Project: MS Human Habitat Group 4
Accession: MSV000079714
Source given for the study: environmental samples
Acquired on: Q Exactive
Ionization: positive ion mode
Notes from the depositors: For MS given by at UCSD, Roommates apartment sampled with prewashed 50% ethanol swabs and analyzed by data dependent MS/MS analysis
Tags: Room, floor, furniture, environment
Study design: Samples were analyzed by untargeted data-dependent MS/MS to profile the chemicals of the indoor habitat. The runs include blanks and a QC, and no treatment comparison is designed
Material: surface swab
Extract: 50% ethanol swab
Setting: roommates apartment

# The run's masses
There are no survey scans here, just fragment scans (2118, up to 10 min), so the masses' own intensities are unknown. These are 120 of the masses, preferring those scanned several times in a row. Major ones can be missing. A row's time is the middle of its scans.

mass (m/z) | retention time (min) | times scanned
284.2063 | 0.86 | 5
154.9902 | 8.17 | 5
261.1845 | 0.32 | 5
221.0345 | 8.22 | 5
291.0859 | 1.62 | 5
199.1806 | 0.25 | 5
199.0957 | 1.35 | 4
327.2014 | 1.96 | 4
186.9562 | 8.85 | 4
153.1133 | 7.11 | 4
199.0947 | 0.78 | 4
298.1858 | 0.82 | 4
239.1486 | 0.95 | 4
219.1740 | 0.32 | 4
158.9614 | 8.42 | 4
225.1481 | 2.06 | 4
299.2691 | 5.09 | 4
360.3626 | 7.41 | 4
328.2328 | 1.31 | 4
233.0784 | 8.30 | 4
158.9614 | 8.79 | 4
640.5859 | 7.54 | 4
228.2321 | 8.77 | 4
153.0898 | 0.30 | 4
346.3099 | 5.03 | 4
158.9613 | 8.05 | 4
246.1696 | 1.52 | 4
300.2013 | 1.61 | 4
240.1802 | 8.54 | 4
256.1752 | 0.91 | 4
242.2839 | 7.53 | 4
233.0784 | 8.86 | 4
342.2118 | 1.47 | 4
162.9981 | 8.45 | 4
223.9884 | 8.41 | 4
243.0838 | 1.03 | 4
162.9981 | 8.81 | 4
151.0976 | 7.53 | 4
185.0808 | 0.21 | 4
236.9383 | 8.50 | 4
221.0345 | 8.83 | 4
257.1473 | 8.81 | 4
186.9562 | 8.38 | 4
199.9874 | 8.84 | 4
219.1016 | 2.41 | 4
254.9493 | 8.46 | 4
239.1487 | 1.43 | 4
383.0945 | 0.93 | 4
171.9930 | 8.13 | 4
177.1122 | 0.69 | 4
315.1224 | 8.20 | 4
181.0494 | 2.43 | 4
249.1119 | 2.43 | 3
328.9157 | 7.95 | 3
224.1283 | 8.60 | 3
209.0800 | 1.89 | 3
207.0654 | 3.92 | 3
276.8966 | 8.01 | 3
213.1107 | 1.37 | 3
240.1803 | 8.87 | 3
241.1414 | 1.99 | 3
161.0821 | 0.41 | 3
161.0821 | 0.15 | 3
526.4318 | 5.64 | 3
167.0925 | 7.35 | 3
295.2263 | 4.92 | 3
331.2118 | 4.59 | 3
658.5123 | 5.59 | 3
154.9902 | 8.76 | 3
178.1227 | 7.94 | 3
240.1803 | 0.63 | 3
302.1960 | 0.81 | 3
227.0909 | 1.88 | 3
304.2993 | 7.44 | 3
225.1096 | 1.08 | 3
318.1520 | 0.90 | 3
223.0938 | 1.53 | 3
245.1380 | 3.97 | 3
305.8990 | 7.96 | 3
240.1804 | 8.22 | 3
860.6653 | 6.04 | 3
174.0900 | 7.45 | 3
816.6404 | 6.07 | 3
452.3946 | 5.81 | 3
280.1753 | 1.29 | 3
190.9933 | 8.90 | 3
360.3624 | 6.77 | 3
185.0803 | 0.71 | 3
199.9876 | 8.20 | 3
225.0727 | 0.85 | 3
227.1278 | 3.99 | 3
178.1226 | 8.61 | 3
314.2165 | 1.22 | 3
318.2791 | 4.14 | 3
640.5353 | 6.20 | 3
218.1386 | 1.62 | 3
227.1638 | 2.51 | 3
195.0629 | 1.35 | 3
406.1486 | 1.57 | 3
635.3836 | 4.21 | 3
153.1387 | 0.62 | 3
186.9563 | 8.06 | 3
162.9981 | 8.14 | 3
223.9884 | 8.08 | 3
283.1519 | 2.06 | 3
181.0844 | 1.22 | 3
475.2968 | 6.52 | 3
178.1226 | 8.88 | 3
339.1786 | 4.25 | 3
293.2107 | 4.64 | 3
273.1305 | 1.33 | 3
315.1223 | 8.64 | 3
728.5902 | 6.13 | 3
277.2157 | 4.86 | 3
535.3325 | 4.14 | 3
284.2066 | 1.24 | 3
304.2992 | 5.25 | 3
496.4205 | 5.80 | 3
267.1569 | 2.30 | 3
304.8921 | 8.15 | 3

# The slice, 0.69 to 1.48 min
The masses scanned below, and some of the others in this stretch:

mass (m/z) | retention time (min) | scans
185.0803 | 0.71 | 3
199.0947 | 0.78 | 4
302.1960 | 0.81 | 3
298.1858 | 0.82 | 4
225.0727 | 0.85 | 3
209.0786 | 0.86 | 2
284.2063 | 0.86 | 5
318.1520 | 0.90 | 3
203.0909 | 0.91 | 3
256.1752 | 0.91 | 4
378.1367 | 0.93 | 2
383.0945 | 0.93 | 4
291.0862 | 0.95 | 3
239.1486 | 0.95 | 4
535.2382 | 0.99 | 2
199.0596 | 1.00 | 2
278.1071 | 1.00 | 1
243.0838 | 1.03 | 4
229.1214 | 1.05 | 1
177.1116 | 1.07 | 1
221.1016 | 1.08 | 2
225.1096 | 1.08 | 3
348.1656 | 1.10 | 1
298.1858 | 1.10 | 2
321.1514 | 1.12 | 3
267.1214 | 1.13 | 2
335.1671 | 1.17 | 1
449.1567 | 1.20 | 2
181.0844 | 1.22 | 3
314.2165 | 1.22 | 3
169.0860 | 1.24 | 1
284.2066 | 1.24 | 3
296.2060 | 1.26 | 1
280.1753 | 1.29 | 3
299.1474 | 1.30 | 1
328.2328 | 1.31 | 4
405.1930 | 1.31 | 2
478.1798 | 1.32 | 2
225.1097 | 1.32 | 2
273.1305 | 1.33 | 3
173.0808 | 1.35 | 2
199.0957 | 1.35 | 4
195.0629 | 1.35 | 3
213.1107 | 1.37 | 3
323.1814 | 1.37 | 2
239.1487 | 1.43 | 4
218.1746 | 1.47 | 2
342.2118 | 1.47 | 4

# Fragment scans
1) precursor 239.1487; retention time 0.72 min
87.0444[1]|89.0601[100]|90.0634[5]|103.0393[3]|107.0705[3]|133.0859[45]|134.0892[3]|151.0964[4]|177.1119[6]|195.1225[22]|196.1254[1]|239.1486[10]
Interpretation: The ion is C10H23O6+. Likely class: Organooxygen compounds. Possibly formed in the source.
Assigned peaks: 239.1486 = C10H23O6+ (precursor); 195.1225 = C8H19O5+ (loss of C2H4O); 177.1119 = C8H17O4+ (loss of C2H6O2); 151.0964 = C6H15O4+ (loss of C4H8O2); 89.0601 = C4H9O2+

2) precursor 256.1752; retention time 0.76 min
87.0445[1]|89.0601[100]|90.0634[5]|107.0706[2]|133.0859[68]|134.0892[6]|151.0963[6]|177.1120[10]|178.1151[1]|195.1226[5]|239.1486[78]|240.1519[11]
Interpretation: pentaethylene glycol, OCCOCCOCCOCCOCCO; C10H22O6, [M+NH4]+. No standard was run. Likely class: Organooxygen compounds.
Candidates for C10H22O6 [M+NH4]+, with the chance of each: pentaethylene glycol, OCCOCCOCCOCCOCCO, p=0.91; other, p=0.09
Assigned peaks: 239.1486 = C10H23O6+ (loss of NH3); 195.1226 = C8H19O5+ (loss of C2H7NO); 177.1120 = C8H17O4+; 151.0963 = C6H15O4+; 89.0601 = C4H9O2+

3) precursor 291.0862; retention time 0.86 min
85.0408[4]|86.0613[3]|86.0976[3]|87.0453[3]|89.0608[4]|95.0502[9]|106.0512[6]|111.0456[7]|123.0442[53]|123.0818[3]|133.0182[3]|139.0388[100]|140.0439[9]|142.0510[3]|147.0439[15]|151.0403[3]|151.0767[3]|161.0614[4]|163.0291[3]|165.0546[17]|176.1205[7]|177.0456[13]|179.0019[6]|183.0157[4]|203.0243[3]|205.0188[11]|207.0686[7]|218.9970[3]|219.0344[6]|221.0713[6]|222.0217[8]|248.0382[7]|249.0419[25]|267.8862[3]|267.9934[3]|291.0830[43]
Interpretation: [M+H]+ of C15H14O6; a weak lead is epicatechin, Oc1cc(O)c2c(c1)OC(c1ccc(O)c(O)c1)C(O)C2 or something close to it. This scan alone may not settle the call.
Candidates for C15H14O6 [M+H]+, with the chance of each: epicatechin, Oc1cc(O)c2c(c1)OC(c1ccc(O)c(O)c1)C(O)C2, p=0.40; Oc1cc(O)c(CC2OC2c2ccc(O)c(O)c2)c(O)c1, p=0.05; other, p=0.55
Assigned peaks: 165.0546 = C9H9O3+; 147.0439 = C9H7O2+; 139.0388 = C7H7O3+; 123.0442 = C7H7O2+; 95.0502 = C6H7O+

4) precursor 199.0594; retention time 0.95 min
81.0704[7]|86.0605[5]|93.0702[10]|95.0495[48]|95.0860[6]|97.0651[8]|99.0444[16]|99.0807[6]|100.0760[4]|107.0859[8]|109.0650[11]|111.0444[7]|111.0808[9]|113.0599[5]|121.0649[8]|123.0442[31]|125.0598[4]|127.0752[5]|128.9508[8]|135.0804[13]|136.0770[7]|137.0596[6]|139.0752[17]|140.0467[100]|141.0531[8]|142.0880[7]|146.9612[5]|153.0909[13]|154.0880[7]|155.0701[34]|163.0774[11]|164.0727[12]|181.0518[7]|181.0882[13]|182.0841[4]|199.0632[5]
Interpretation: The ion is C9H11O5+. Likely class: Benzene and substituted derivatives.
Assigned peaks: 155.0701 = C8H11O3+ (loss of CO2); 140.0467 = C7H8O3+•; 137.0596 = C8H9O2+ (loss of CH2O3); 127.0752 = C7H11O2+ (loss of C2O3); 123.0442 = C7H7O2+ (loss of C2H4O3); 121.0649 = C8H9O+ (loss of CH2O4); 113.0599 = C6H9O2+ (loss of C3H2O3); 111.0808 = C7H11O+ (loss of C2O4); 111.0444 = C6H7O2+ (loss of C3H4O3); 109.0650 = C7H9O+ (loss of C2H2O4); 99.0807 = C6H11O+ (loss of C3O4); 99.0444 = C5H7O2+; 97.0651 = C6H9O+; 95.0495 = C6H7O+; 93.0702 = C7H9+; 81.0704 = C6H9+

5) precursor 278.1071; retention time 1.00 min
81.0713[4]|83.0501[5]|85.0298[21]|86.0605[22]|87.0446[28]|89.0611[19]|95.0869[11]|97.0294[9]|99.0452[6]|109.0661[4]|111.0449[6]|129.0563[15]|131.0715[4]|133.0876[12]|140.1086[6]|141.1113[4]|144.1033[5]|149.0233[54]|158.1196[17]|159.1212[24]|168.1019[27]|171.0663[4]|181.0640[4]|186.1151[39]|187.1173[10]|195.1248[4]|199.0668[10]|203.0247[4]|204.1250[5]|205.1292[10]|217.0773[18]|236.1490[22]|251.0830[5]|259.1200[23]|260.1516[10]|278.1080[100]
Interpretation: Small ions: 111.0449 C6H7O2+, 87.0446 C4H7O2+, 86.0605 C4H8NO+.

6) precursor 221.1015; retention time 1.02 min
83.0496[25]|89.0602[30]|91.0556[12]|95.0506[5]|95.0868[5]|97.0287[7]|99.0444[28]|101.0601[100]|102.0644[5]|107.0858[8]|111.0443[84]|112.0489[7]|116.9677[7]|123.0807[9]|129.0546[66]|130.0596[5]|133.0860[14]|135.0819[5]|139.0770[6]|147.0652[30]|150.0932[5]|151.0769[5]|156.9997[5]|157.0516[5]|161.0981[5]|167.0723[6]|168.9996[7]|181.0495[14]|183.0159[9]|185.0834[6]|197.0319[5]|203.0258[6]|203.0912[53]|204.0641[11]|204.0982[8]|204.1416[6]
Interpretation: The ion is C9H17O6+.
Assigned peaks: 203.0912 = C9H15O5+ (loss of H2O); 147.0652 = C6H11O4+ (loss of C3H6O2); 129.0546 = C6H9O3+ (loss of C3H8O3); 123.0807 = C8H11O+; 111.0443 = C6H7O2+; 107.0858 = C8H11+; 101.0601 = C5H9O2+; 99.0444 = C5H7O2+; 97.0287 = C5H5O2+; 89.0602 = C4H9O2+; 83.0496 = C5H7O+

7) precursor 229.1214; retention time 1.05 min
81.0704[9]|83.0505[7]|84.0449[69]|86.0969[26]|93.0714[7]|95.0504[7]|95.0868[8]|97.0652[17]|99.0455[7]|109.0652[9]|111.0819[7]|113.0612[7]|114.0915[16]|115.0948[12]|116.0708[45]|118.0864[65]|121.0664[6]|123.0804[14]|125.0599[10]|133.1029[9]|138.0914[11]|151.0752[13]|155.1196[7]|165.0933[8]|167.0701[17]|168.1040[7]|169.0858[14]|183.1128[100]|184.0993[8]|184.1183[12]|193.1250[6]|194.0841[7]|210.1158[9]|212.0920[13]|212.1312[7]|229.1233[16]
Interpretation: Precursor loses C6H6 to 151.0752. Small ions: 125.0599 C7H9O2+, 109.0652 C7H9O+, 97.0652 C6H9O+, 86.0969 C5H12N+, 81.0704 C6H9+. Commonly read as 86.0969 (leucine or isoleucine immonium), though other structures fit.

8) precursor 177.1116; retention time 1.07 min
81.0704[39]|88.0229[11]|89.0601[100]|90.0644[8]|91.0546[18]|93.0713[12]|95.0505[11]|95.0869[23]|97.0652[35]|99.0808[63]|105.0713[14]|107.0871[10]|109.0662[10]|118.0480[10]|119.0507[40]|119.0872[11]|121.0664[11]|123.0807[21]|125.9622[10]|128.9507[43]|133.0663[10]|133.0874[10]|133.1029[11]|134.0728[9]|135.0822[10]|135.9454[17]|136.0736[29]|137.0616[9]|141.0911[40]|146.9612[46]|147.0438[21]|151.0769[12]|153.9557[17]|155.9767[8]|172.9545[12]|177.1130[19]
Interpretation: The ion is C8H17O4+.
Assigned peaks: 177.1130 = C8H17O4+ (precursor); 141.0911 = C8H13O2+ (loss of 2 H2O); 123.0807 = C8H11O+ (loss of 3 H2O); 99.0808 = C6H11O+ (loss of C2H6O3); 97.0652 = C6H9O+; 91.0546 = C7H7+; 89.0601 = C4H9O2+ (loss of C4H8O2); 81.0704 = C6H9+

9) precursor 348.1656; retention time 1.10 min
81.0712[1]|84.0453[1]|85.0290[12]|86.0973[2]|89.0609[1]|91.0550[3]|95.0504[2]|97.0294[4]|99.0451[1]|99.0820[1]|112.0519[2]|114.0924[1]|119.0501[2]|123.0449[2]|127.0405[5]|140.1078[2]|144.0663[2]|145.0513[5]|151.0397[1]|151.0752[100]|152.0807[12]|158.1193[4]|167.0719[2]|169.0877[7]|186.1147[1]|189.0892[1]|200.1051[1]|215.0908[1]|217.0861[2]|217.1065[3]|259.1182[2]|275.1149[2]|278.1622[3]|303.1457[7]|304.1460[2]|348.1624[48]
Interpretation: [M+NH4]+ of C15H22O8; probably COc1cc(CCO)ccc1OC1OC(CO)C(O)C(O)C1O or a near isomer. Likely class: Organooxygen compounds.
Candidates for C15H22O8 [M+NH4]+, with the chance of each: COc1cc(CCO)ccc1OC1OC(CO)C(O)C(O)C1O, p=0.12; COc1cc(CCOC2OC(CO)C(O)C(O)C2O)ccc1O, p=0.08; COc1ccc(CCO)cc1OC1OC(CO)C(O)C(O)C1O (in silico), p=0.03; other, p=0.77
Assigned peaks: 348.1624 = C15H26NO8+ (precursor); 303.1457 = C14H23O7+ (loss of CH3NO); 151.0752 = C9H11O2+; 85.0290 = C4H5O2+

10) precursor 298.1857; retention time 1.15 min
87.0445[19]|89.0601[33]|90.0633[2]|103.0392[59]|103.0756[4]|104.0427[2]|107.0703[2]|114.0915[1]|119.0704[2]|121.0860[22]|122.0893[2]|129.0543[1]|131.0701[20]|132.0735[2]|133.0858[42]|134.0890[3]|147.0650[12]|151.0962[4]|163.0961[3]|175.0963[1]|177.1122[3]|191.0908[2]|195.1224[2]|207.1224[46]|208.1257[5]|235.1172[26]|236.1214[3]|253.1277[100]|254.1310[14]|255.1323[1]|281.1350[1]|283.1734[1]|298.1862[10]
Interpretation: Ion C12H28NO7+, likely [M+NH4]+ of C12H24O7; structure open. Likely class: Carboxylic acids and derivatives.
Candidates for C12H24O7 [M+NH4]+, with the chance of each: CCOC(=O)COCCOCCOCCOCCO, p=0.48; other, p=0.52
Assigned peaks: 298.1862 = C12H28NO7+ (precursor); 253.1277 = C10H21O7+ (loss of C2H7N); 235.1172 = C10H19O6+; 207.1224 = C9H19O5+ (loss of C3H9NO2); 151.0962 = C6H15O4+; 147.0650 = C6H11O4+; 131.0701 = C6H11O3+; 121.0860 = C5H13O3+; 103.0392 = C4H7O3+; 89.0601 = C4H9O2+; 87.0445 = C4H7O2+

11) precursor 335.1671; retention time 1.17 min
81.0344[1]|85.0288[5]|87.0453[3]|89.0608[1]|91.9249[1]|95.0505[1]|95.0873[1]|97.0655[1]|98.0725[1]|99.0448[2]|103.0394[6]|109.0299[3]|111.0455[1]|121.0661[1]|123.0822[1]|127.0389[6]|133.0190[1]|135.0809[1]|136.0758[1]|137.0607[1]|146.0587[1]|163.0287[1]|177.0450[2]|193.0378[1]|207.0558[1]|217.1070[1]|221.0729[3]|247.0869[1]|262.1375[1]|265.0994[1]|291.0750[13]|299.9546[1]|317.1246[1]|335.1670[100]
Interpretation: The ion is C13H28NaO8+. This ion alone may not settle the call.

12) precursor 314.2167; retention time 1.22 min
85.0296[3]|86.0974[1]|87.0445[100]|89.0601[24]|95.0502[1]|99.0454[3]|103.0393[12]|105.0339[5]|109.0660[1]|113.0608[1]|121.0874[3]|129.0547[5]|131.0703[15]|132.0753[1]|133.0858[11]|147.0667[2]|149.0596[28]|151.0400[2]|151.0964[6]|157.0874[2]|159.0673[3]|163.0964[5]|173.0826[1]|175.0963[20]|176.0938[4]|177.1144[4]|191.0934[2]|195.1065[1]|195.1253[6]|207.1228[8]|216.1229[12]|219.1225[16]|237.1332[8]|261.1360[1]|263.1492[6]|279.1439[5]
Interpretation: The ion is C13H32NO7+. This ion alone may not settle the call.
Assigned peaks: 237.1332 = C10H21O6+; 219.1225 = C10H19O5+; 216.1229 = C10H18NO4+; 163.0964 = C7H15O4+; 151.0964 = C6H15O4+; 149.0596 = C9H9O2+; 131.0703 = C6H11O3+; 129.0547 = C6H9O3+; 105.0339 = C7H5O+; 103.0393 = C4H7O3+; 89.0601 = C4H9O2+; 87.0445 = C4H7O2+

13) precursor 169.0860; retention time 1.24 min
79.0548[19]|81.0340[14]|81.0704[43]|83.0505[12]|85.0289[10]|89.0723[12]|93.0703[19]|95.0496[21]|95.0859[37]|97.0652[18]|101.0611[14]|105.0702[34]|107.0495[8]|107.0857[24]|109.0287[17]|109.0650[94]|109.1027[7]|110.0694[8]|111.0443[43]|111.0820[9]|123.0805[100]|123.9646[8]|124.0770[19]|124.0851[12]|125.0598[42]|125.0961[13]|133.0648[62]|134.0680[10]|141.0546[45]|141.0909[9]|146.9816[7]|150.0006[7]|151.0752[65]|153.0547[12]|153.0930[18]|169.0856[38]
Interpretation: The ion is C9H13O3+.
Assigned peaks: 169.0856 = C9H13O3+ (precursor); 153.0547 = C8H9O3+ (loss of CH4); 151.0752 = C9H11O2+ (loss of H2O); 141.0909 = C8H13O2+ (loss of CO); 141.0546 = C7H9O3+ (loss of C2H4); 133.0648 = C9H9O+ (loss of 2 H2O); 125.0961 = C8H13O+ (loss of CO2); 125.0598 = C7H9O2+ (loss of C2H4O); 123.0805 = C8H11O+ (loss of CH2O2); 111.0443 = C6H7O2+ (loss of C3H6O); 109.0650 = C7H9O+ (loss of C2H4O2); 109.0287 = C6H5O2+ (loss of C3H8O); 107.0857 = C8H11+ (loss of CH2O3); 107.0495 = C7H7O+ (loss of C2H6O2); 105.0702 = C8H9+ (loss of CH2O2 + H2O); 97.0652 = C6H9O+ (loss of C3H4O2); 95.0859 = C7H11+ (loss of C2H2O3); 95.0496 = C6H7O+ (loss of C3H6O2); 93.0703 = C7H9+ (loss of C2H4O3); 85.0289 = C4H5O2+ (loss of C5H8O); 81.0704 = C6H9+ (loss of C3H4O3); 81.0340 = C5H5O+ (loss of C4H8O2); 79.0548 = C6H7+ (loss of C3H6O3)

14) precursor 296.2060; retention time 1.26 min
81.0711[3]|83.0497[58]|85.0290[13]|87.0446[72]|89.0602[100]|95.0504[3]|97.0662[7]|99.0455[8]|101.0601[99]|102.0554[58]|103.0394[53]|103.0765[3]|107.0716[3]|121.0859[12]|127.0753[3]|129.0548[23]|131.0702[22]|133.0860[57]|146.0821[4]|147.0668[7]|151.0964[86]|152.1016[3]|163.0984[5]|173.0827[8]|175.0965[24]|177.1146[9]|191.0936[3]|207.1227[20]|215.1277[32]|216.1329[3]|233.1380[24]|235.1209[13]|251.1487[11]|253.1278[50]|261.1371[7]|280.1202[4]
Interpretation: The ion is C13H30NO6+.
Assigned peaks: 251.1487 = C11H23O6+ (loss of C2H7N); 233.1380 = C11H21O5+; 215.1277 = C11H19O4+; 207.1227 = C9H19O5+ (loss of C4H11NO); 151.0964 = C6H15O4+; 131.0702 = C6H11O3+; 129.0548 = C6H9O3+; 121.0859 = C5H13O3+; 103.0394 = C4H7O3+; 101.0601 = C5H9O2+; 89.0602 = C4H9O2+; 87.0446 = C4H7O2+; 85.0290 = C4H5O2+; 83.0497 = C5H7O+

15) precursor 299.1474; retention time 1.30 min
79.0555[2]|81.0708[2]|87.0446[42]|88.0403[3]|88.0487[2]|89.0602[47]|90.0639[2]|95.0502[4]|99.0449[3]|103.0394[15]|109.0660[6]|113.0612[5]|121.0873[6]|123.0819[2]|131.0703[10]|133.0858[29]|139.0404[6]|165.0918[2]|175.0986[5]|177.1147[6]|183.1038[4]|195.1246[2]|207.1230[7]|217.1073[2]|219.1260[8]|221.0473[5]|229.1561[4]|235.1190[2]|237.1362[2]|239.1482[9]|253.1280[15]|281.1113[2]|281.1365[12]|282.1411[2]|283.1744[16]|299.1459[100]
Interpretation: Precursor loses H2O to 281.1365. Small ions: 103.0394 C4H7O3+, 99.0449 C5H7O2+, 89.0602 C4H9O2+, 87.0446 C4H7O2+. Commonly read as 89.0602 (polyethylene glycol unit), though other structures fit.

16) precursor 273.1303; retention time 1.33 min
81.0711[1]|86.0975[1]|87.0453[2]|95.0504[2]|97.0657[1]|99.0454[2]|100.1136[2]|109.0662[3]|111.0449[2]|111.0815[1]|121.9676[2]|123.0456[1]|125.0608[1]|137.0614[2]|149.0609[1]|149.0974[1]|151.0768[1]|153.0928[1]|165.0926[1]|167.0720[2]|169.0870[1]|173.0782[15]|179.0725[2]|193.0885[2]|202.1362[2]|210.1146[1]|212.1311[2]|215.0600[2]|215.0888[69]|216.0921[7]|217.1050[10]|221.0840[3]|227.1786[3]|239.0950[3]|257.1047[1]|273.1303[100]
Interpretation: Formula candidates: C17H21OS+ 0.21.

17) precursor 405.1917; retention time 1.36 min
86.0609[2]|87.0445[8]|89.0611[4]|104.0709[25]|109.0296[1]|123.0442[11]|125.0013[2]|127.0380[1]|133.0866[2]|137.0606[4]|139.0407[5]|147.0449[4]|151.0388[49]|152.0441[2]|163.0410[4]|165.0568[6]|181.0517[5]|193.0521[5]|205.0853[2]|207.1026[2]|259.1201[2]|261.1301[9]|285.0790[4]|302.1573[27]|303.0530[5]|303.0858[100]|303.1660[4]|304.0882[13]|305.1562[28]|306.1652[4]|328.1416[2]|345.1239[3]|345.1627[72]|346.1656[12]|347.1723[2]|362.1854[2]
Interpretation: Small ions: 123.0442 C7H7O2+, 104.0709 C4H10NO2+, 87.0445 C4H7O2+.

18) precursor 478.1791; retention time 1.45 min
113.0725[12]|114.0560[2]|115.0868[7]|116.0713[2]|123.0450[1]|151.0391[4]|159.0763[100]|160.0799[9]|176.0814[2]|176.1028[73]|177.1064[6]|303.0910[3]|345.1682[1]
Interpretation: Small ions: 159.0763 C6H11N2O3+, 115.0868 C5H11N2O+. Formula candidates: C26H28N3O4S+ 0.43.

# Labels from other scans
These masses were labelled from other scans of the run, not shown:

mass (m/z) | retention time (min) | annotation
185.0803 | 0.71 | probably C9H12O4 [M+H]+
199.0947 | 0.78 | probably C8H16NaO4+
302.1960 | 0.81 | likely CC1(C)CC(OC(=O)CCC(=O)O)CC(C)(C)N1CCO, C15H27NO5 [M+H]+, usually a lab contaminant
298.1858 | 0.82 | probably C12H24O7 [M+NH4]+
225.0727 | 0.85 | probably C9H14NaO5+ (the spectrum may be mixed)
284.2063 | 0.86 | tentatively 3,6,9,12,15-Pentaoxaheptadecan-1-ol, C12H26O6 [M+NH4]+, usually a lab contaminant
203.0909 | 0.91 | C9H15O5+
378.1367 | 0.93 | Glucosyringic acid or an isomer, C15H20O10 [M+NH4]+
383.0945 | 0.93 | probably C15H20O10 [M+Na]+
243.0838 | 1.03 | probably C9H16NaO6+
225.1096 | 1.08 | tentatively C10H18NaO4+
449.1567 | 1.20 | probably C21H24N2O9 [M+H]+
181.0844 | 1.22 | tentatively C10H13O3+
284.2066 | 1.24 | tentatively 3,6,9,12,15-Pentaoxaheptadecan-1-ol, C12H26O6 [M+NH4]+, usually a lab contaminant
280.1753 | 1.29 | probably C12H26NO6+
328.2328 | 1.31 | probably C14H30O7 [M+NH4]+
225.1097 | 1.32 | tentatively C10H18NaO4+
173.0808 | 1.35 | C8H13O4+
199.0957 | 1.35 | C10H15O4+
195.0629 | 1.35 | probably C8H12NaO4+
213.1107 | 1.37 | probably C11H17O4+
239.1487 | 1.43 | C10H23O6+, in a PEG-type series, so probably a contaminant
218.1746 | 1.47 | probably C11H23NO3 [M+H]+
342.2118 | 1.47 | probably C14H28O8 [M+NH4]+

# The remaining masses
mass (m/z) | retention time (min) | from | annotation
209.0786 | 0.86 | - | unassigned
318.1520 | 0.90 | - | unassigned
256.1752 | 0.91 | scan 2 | pentaethylene glycol, C10H22O6 [M+NH4]+, usually a lab contaminant
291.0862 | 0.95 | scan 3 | tentatively epicatechin or an isomer, C15H14O6 [M+H]+
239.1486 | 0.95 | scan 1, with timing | probably [M+H]+ of the molecule that gives 256.1752 (pentaethylene glycol), usually a lab contaminant
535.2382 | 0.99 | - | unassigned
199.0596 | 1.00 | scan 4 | C9H11O5+
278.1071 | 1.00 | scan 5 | unassigned
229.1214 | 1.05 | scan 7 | unassigned
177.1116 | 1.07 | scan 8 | C8H17O4+
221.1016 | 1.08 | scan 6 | C9H17O6+
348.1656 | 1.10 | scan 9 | likely COc1cc(CCO)ccc1OC1OC(CO)C(O)C(O)C1O or an isomer, C15H22O8 [M+NH4]+
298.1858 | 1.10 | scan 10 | probably C12H24O7 [M+NH4]+
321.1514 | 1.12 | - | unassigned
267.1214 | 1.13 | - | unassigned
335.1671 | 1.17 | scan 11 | probably C13H28NaO8+
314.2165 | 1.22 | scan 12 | probably C13H32NO7+
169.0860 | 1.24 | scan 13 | C9H13O3+
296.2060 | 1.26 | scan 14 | C13H30NO6+
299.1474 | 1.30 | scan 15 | unassigned
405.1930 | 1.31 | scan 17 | unassigned
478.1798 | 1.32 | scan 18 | unassigned
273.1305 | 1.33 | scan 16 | unassigned
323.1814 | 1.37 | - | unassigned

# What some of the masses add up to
- At 0.91 min, 2 masses probably come from one molecule, pentaethylene glycol (C10H22O6), usually a lab contaminant: 256.1752 [M+NH4]+ and 239.1486 [M+H]+.